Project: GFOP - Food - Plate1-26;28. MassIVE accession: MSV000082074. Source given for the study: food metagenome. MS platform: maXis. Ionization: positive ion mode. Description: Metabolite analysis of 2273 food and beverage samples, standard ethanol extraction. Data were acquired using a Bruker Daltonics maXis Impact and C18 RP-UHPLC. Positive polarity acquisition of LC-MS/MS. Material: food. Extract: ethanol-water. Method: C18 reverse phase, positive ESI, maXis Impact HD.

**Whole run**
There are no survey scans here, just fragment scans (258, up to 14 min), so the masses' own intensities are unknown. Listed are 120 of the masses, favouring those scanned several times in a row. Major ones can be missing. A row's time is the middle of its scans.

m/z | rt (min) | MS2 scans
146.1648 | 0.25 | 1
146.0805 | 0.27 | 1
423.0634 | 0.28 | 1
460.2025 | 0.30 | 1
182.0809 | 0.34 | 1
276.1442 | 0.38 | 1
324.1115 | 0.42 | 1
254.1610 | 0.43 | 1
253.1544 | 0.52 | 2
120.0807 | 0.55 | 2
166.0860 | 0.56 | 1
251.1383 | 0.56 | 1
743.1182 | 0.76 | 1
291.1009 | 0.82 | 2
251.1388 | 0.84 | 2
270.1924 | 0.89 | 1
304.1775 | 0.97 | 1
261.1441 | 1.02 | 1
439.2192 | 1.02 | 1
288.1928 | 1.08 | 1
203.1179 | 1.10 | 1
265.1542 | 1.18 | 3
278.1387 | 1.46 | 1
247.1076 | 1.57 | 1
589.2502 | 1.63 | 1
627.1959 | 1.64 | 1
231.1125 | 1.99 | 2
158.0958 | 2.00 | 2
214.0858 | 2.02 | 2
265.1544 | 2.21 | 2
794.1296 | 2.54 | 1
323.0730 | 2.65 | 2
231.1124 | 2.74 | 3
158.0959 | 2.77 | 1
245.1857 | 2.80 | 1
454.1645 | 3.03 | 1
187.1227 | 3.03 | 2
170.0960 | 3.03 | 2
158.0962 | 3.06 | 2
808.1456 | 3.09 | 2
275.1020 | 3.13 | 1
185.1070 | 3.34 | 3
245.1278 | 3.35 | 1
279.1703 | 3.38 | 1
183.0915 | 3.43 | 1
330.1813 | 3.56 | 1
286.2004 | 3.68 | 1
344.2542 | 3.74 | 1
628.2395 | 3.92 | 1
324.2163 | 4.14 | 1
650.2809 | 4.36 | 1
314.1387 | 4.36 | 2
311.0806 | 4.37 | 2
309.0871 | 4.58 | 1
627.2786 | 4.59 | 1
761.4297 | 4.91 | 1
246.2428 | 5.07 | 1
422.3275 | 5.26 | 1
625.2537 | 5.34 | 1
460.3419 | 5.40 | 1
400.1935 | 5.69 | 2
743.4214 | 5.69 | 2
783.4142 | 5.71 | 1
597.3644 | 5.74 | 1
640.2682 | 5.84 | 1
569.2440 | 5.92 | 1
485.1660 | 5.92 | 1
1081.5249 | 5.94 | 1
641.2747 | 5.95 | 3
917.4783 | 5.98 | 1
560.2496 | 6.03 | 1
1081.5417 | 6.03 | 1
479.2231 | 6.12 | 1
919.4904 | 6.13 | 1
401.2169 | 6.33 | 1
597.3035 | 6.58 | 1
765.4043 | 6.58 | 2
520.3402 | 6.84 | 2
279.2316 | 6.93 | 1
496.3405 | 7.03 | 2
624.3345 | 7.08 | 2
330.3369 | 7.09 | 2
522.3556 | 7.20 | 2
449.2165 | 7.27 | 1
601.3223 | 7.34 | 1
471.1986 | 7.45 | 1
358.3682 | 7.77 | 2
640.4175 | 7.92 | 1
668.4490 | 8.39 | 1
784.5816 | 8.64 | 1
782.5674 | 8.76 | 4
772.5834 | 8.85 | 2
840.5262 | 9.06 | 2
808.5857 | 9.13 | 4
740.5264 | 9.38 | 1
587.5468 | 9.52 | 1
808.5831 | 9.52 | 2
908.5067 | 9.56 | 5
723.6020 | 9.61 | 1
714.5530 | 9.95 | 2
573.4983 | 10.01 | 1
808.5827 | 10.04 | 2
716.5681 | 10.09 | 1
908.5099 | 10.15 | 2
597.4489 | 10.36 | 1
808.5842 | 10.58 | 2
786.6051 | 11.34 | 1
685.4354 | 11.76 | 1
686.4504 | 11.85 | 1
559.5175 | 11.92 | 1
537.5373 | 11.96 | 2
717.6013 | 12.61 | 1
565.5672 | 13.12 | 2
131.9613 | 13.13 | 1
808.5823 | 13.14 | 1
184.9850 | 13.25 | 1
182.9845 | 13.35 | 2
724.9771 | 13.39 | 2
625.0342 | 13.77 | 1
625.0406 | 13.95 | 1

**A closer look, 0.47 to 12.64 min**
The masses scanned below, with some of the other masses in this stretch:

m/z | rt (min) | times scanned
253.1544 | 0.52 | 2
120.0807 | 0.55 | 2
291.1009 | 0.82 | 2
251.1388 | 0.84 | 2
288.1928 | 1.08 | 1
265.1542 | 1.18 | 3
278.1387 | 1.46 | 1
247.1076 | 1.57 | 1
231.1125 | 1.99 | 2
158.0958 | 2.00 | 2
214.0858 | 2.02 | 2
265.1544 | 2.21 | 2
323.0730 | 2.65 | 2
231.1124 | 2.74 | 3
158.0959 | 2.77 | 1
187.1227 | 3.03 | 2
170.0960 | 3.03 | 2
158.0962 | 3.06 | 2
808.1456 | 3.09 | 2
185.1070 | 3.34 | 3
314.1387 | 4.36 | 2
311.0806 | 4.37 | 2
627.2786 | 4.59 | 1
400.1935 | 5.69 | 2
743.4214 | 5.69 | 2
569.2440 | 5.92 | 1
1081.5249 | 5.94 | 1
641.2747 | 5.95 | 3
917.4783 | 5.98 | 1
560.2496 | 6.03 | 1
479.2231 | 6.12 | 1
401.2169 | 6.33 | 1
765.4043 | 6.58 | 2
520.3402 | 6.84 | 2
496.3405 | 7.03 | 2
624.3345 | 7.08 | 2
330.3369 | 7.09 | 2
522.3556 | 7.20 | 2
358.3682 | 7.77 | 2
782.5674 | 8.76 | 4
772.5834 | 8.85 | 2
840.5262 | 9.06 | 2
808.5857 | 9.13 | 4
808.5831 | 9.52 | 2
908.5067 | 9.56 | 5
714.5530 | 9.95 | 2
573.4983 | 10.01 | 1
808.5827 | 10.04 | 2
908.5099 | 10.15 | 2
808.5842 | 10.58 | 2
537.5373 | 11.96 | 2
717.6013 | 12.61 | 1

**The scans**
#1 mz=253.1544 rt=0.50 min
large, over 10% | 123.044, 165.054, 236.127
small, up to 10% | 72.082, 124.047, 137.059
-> [M+H]+ of C13H20N2O3, probably N-(4-aminobutyl)-3-(3,4-dihydroxyphenyl)propanimidic acid, NCCCCNC(=O)CCc1ccc(O)c(O)c1.
Chance of each structure for C13H20N2O3 [M+H]+:
- N-(4-aminobutyl)-3-(3,4-dihydroxyphenyl)propanimidic acid, NCCCCNC(=O)CCc1ccc(O)c(O)c1 73%
- none of these 27%
Fragment ions:
- 236.127 = C13H18NO3+ (loss of NH3)
- 165.054 = C9H9O3+ (*C(=O)CCc1ccc(O)c(O)c1)
- 137.059 = C8H9O2+ (*CCc1ccc(O)c(O)c1)
- 123.044 = C7H7O2+ (*Cc1ccc(O)c(O)c1)

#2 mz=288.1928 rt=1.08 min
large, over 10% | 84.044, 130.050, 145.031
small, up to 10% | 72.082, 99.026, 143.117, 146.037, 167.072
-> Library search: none. Formula: undetermined. Small ions: 143.117 C7H15N2O+, 130.050 C5H8NO3+, 84.044 C4H6NO+.

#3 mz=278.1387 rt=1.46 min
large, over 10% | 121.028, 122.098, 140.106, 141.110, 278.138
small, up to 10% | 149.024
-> Tentative composition C15H20NO4+. A better scan would help confirm this.

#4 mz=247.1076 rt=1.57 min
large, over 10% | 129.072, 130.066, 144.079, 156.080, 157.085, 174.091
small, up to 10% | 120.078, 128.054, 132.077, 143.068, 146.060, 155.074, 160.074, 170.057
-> Tentative composition C13H15N2O3+. The call may need more than this one scan.
Fragment ions:
- 174.091 = C11H12NO+ (loss of C2H3NO2)
- 156.080 = C11H10N+ (loss of C2H5NO3)
- 146.060 = C9H8NO+

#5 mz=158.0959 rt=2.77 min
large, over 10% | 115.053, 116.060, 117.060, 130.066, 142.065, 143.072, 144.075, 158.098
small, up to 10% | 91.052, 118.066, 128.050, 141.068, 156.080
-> Ion formula C11H12N+; adduct and structure open. Possibly formed in the source.
Fragment ions:
- 158.098 = precursor
- 143.072 = C10H9N+•
- 142.065 = C10H8N+ (loss of CH4)
- 130.066 = C9H8N+ (loss of C2H4)
- 128.050 = C9H6N+ (loss of C2H6)
- 115.053 = C9H7+ (loss of C2H5N)

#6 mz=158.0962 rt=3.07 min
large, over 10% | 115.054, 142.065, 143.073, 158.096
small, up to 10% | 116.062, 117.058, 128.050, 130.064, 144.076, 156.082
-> Ion formula C11H12N+; adduct and structure open. Possibly formed in the source.
Fragment ions:
- 158.096 = precursor
- 143.073 = C10H9N+•
- 142.065 = C10H8N+ (loss of CH4)
- 130.064 = C9H8N+ (loss of C2H4)
- 128.050 = C9H6N+ (loss of C2H6)
- 115.054 = C9H7+ (loss of C2H5N)

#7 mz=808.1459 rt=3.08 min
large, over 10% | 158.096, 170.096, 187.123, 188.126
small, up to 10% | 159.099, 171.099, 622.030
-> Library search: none. Formula: undetermined. Small ions: 170.096 C12H12N+, 158.096 C11H12N+.

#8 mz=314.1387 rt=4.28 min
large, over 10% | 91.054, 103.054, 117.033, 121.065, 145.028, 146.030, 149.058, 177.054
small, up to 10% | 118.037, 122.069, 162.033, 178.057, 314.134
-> C18H19NO4, seen as [M+H]+. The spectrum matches feruloyltyramine, COc1cc(C=CC(=O)NCCc2ccc(O)cc2)ccc1O (MSI level 2). A positional isomer or stereoisomer could give the same spectrum.
Fragment ions:
- 177.054 = C10H9O3+ feruloyl acylium
- 145.028 = C9H5O2+
- 121.065 = C8H9O+ (*CCc1ccc(O)cc1)
- 117.033 = C8H5O+
- 103.054 = C8H7+
- 91.054 = C7H7+ benzyl/tropylium

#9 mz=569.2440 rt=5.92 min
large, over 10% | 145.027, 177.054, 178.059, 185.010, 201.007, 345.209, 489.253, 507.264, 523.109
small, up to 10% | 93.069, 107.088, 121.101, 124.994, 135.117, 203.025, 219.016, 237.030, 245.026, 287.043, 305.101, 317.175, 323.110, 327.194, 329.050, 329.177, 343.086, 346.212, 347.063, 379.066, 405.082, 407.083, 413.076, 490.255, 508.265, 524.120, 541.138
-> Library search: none. Formula: undetermined. Small ions: 121.101 C9H13+, 93.069 C7H9+.

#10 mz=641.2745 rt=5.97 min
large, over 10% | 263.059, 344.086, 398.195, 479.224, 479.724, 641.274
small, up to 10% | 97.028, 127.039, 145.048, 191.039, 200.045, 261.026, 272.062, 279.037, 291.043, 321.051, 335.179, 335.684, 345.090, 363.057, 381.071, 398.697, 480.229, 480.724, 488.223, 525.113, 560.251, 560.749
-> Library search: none. Formula: undetermined. Small ions: 127.039 C6H7O3+, 97.028 C5H5O2+.

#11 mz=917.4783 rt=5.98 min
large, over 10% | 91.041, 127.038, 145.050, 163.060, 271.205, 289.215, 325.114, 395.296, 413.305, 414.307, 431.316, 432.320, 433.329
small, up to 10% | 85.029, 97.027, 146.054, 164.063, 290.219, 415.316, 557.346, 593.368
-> Tentative composition C45H73O19+.
Fragment ions:
- 593.368 = C33H53O9+
- 433.329 = C27H45O4+
- 431.316 = C27H43O4+
- 413.305 = C27H41O3+
- 289.215 = C19H29O2+
- 271.205 = C19H27O+
- 163.060 = C6H11O5+
- 145.050 = C6H9O4+
- 127.038 = C6H7O3+
- 85.029 = C4H5O2+

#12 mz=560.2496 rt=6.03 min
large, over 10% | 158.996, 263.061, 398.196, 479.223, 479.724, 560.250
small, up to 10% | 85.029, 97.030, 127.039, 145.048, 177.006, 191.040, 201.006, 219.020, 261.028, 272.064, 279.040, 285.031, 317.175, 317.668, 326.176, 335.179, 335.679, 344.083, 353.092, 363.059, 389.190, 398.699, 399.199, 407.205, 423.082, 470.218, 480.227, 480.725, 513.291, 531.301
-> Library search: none. Formula: undetermined. Precursor loses C6H10O5 to 398.196. Small ions: 127.039 C6H7O3+, 85.029 C4H5O2+.

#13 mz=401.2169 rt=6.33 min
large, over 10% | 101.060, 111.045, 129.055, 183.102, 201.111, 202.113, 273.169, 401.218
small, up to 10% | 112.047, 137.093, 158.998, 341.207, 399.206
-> Tentative composition C20H33O8+. The call may need more than this one scan.
Fragment ions:
- 401.218 = precursor
- 273.169 = C14H25O5+
- 201.111 = C10H17O4+
- 183.102 = C10H15O3+
- 129.055 = C6H9O3+
- 101.060 = C5H9O2+

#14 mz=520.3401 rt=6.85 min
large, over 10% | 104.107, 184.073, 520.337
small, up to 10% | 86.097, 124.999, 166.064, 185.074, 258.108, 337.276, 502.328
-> LPC 18:2, C26H50NO7P, [M+H]+; lysophosphatidylcholine by its class-specific fragments.
Fragment ions:
- 520.337 = precursor
- 502.328 = C26H49NO6P+ (loss of H2O)
- 184.073 = C5H15NO4P+
- 124.999 = C2H6O4P+
- 104.107 = C5H14NO+

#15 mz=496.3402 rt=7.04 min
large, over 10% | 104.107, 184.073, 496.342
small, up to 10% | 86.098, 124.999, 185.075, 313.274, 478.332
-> Fragments are those of a lysophosphatidylcholine. Mass fits LPC 16:0, C24H50NO7P, as [M+H]+.
Fragment ions:
- 496.342 = precursor
- 313.274 = C19H37O3+
- 184.073 = C5H15NO4P+
- 124.999 = C2H6O4P+
- 104.107 = C5H14NO+

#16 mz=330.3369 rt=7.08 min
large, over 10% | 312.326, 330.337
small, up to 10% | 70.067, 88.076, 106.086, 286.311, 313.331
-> Ion formula C20H44NO2+; adduct and structure open.
Fragment ions:
- 330.337 = precursor
- 312.326 = C20H42NO+ (loss of H2O)
- 286.311 = C18H40NO+ (loss of C2H4O)

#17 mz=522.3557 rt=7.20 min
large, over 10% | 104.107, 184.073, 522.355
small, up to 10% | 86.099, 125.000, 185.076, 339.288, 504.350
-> Fragments are those of a lysophosphatidylcholine. Mass fits LPC 18:1, C26H52NO7P, as [M+H]+.
Fragment ions:
- 522.355 = precursor
- 339.288 = C21H39O3+
- 184.073 = C5H15NO4P+
- 125.000 = C2H6O4P+
- 104.107 = C5H14NO+

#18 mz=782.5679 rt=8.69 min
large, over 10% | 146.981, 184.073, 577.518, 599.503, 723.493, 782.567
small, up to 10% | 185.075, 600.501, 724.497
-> Ion formula C42H82NNaO8P+; adduct and structure open.
Fragment ions:
- 782.567 = precursor
- 723.493 = C39H73NaO8P+ (loss of C3H9N)
- 599.503 = C39H67O4+
- 577.518 = C37H69O4+
- 146.981 = C2H5NaO4P+

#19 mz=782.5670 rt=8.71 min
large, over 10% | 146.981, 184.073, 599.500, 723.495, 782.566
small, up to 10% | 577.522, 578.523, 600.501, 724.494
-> Ion formula C42H82NNaO8P+; adduct and structure open. Likely class: Glycerophospholipids.
Fragment ions:
- 782.566 = precursor
- 723.495 = C39H73NaO8P+ (loss of C3H9N)
- 599.500 = C37H68NaO4+
- 146.981 = C2H5NaO4P+

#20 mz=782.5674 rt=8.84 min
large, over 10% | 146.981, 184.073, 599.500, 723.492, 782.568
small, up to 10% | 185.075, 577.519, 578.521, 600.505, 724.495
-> Ion formula C42H82NNaO8P+; adduct and structure open.
Fragment ions:
- 782.568 = precursor
- 723.492 = C39H73NaO8P+ (loss of C3H9N)
- 577.519 = C37H69O4+
- 146.981 = C2H5NaO4P+

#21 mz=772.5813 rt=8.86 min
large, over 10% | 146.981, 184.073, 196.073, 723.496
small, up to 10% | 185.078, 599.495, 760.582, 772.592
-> Tentative composition C43H83NO8P+.
Fragment ions:
- 772.592 = precursor
- 196.073 = C6H15NO4P+
- 184.073 = C5H15NO4P+

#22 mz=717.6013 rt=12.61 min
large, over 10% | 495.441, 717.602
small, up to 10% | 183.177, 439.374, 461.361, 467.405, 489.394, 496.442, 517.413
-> Tentative composition C43H82NaO6+.

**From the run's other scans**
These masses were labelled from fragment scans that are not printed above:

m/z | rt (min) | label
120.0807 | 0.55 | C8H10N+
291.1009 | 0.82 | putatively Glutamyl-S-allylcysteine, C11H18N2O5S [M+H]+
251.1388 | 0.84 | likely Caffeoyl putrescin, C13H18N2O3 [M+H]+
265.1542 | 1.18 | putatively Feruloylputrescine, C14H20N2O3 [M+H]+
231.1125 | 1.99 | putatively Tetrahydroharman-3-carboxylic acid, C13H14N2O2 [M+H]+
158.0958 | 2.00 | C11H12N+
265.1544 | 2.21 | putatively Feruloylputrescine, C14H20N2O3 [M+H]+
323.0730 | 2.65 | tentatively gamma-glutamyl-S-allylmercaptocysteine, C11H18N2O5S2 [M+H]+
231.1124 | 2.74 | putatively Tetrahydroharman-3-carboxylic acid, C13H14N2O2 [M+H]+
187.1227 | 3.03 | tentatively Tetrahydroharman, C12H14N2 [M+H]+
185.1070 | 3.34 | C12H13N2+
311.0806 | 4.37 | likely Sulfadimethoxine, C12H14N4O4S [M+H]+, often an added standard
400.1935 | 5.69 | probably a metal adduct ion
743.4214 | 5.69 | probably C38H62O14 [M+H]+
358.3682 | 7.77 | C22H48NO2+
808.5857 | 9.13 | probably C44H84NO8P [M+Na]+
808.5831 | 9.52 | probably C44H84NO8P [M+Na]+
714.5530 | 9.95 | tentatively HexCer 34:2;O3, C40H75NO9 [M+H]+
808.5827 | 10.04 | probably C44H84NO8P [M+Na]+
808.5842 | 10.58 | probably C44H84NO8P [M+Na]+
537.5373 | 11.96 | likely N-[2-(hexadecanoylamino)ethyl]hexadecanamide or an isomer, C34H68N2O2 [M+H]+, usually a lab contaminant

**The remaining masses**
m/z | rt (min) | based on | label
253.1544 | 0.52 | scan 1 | likely N-(4-aminobutyl)-3-(3,4-dihydroxyphenyl)propanimidic acid, C13H20N2O3 [M+H]+
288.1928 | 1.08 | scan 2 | unknown
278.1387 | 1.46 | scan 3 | tentatively C15H20NO4+
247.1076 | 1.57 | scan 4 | tentatively C13H15N2O3+
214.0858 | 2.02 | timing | probably [M+H-NH3]+ of the molecule that gives 231.1125 (putatively Tetrahydroharman-3-carboxylic acid)
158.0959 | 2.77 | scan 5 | probably C11H12N+
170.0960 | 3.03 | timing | probably [M+H-NH3]+ of the molecule that gives 187.1227 (tentatively Tetrahydroharman)
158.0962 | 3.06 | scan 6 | C11H12N+
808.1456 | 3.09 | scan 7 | unknown
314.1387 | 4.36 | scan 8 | putatively feruloyltyramine, C18H19NO4 [M+H]+
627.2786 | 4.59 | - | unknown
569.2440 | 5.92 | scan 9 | unknown
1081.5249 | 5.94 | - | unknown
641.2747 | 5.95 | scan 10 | unknown
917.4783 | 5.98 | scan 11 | tentatively C45H73O19+
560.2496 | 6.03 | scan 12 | unknown
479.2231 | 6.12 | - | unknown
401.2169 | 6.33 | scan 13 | tentatively C20H33O8+
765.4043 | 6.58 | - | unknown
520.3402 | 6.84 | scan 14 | LPC 18:2, C26H50NO7P [M+H]+
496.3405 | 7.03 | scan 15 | LPC 16:0, C24H50NO7P [M+H]+
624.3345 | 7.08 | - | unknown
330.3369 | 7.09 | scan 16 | C20H44NO2+
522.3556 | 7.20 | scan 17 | LPC 18:1, C26H52NO7P [M+H]+
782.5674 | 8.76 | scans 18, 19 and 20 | C42H82NNaO8P+
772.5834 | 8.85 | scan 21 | tentatively C43H83NO8P+
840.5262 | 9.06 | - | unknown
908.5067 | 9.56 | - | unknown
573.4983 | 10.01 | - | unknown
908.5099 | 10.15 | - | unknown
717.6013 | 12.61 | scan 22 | tentatively C43H82NaO6+

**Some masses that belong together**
- At 1.99 min, 2 masses probably come from one molecule, putatively Tetrahydroharman-3-carboxylic acid (C13H14N2O2): 231.1125 [M+H]+ and 214.0858 [M+H-NH3]+.
- At 3.03 min, 2 masses probably come from one molecule, tentatively Tetrahydroharman (C12H14N2): 187.1227 [M+H]+ and 170.0960 [M+H-NH3]+.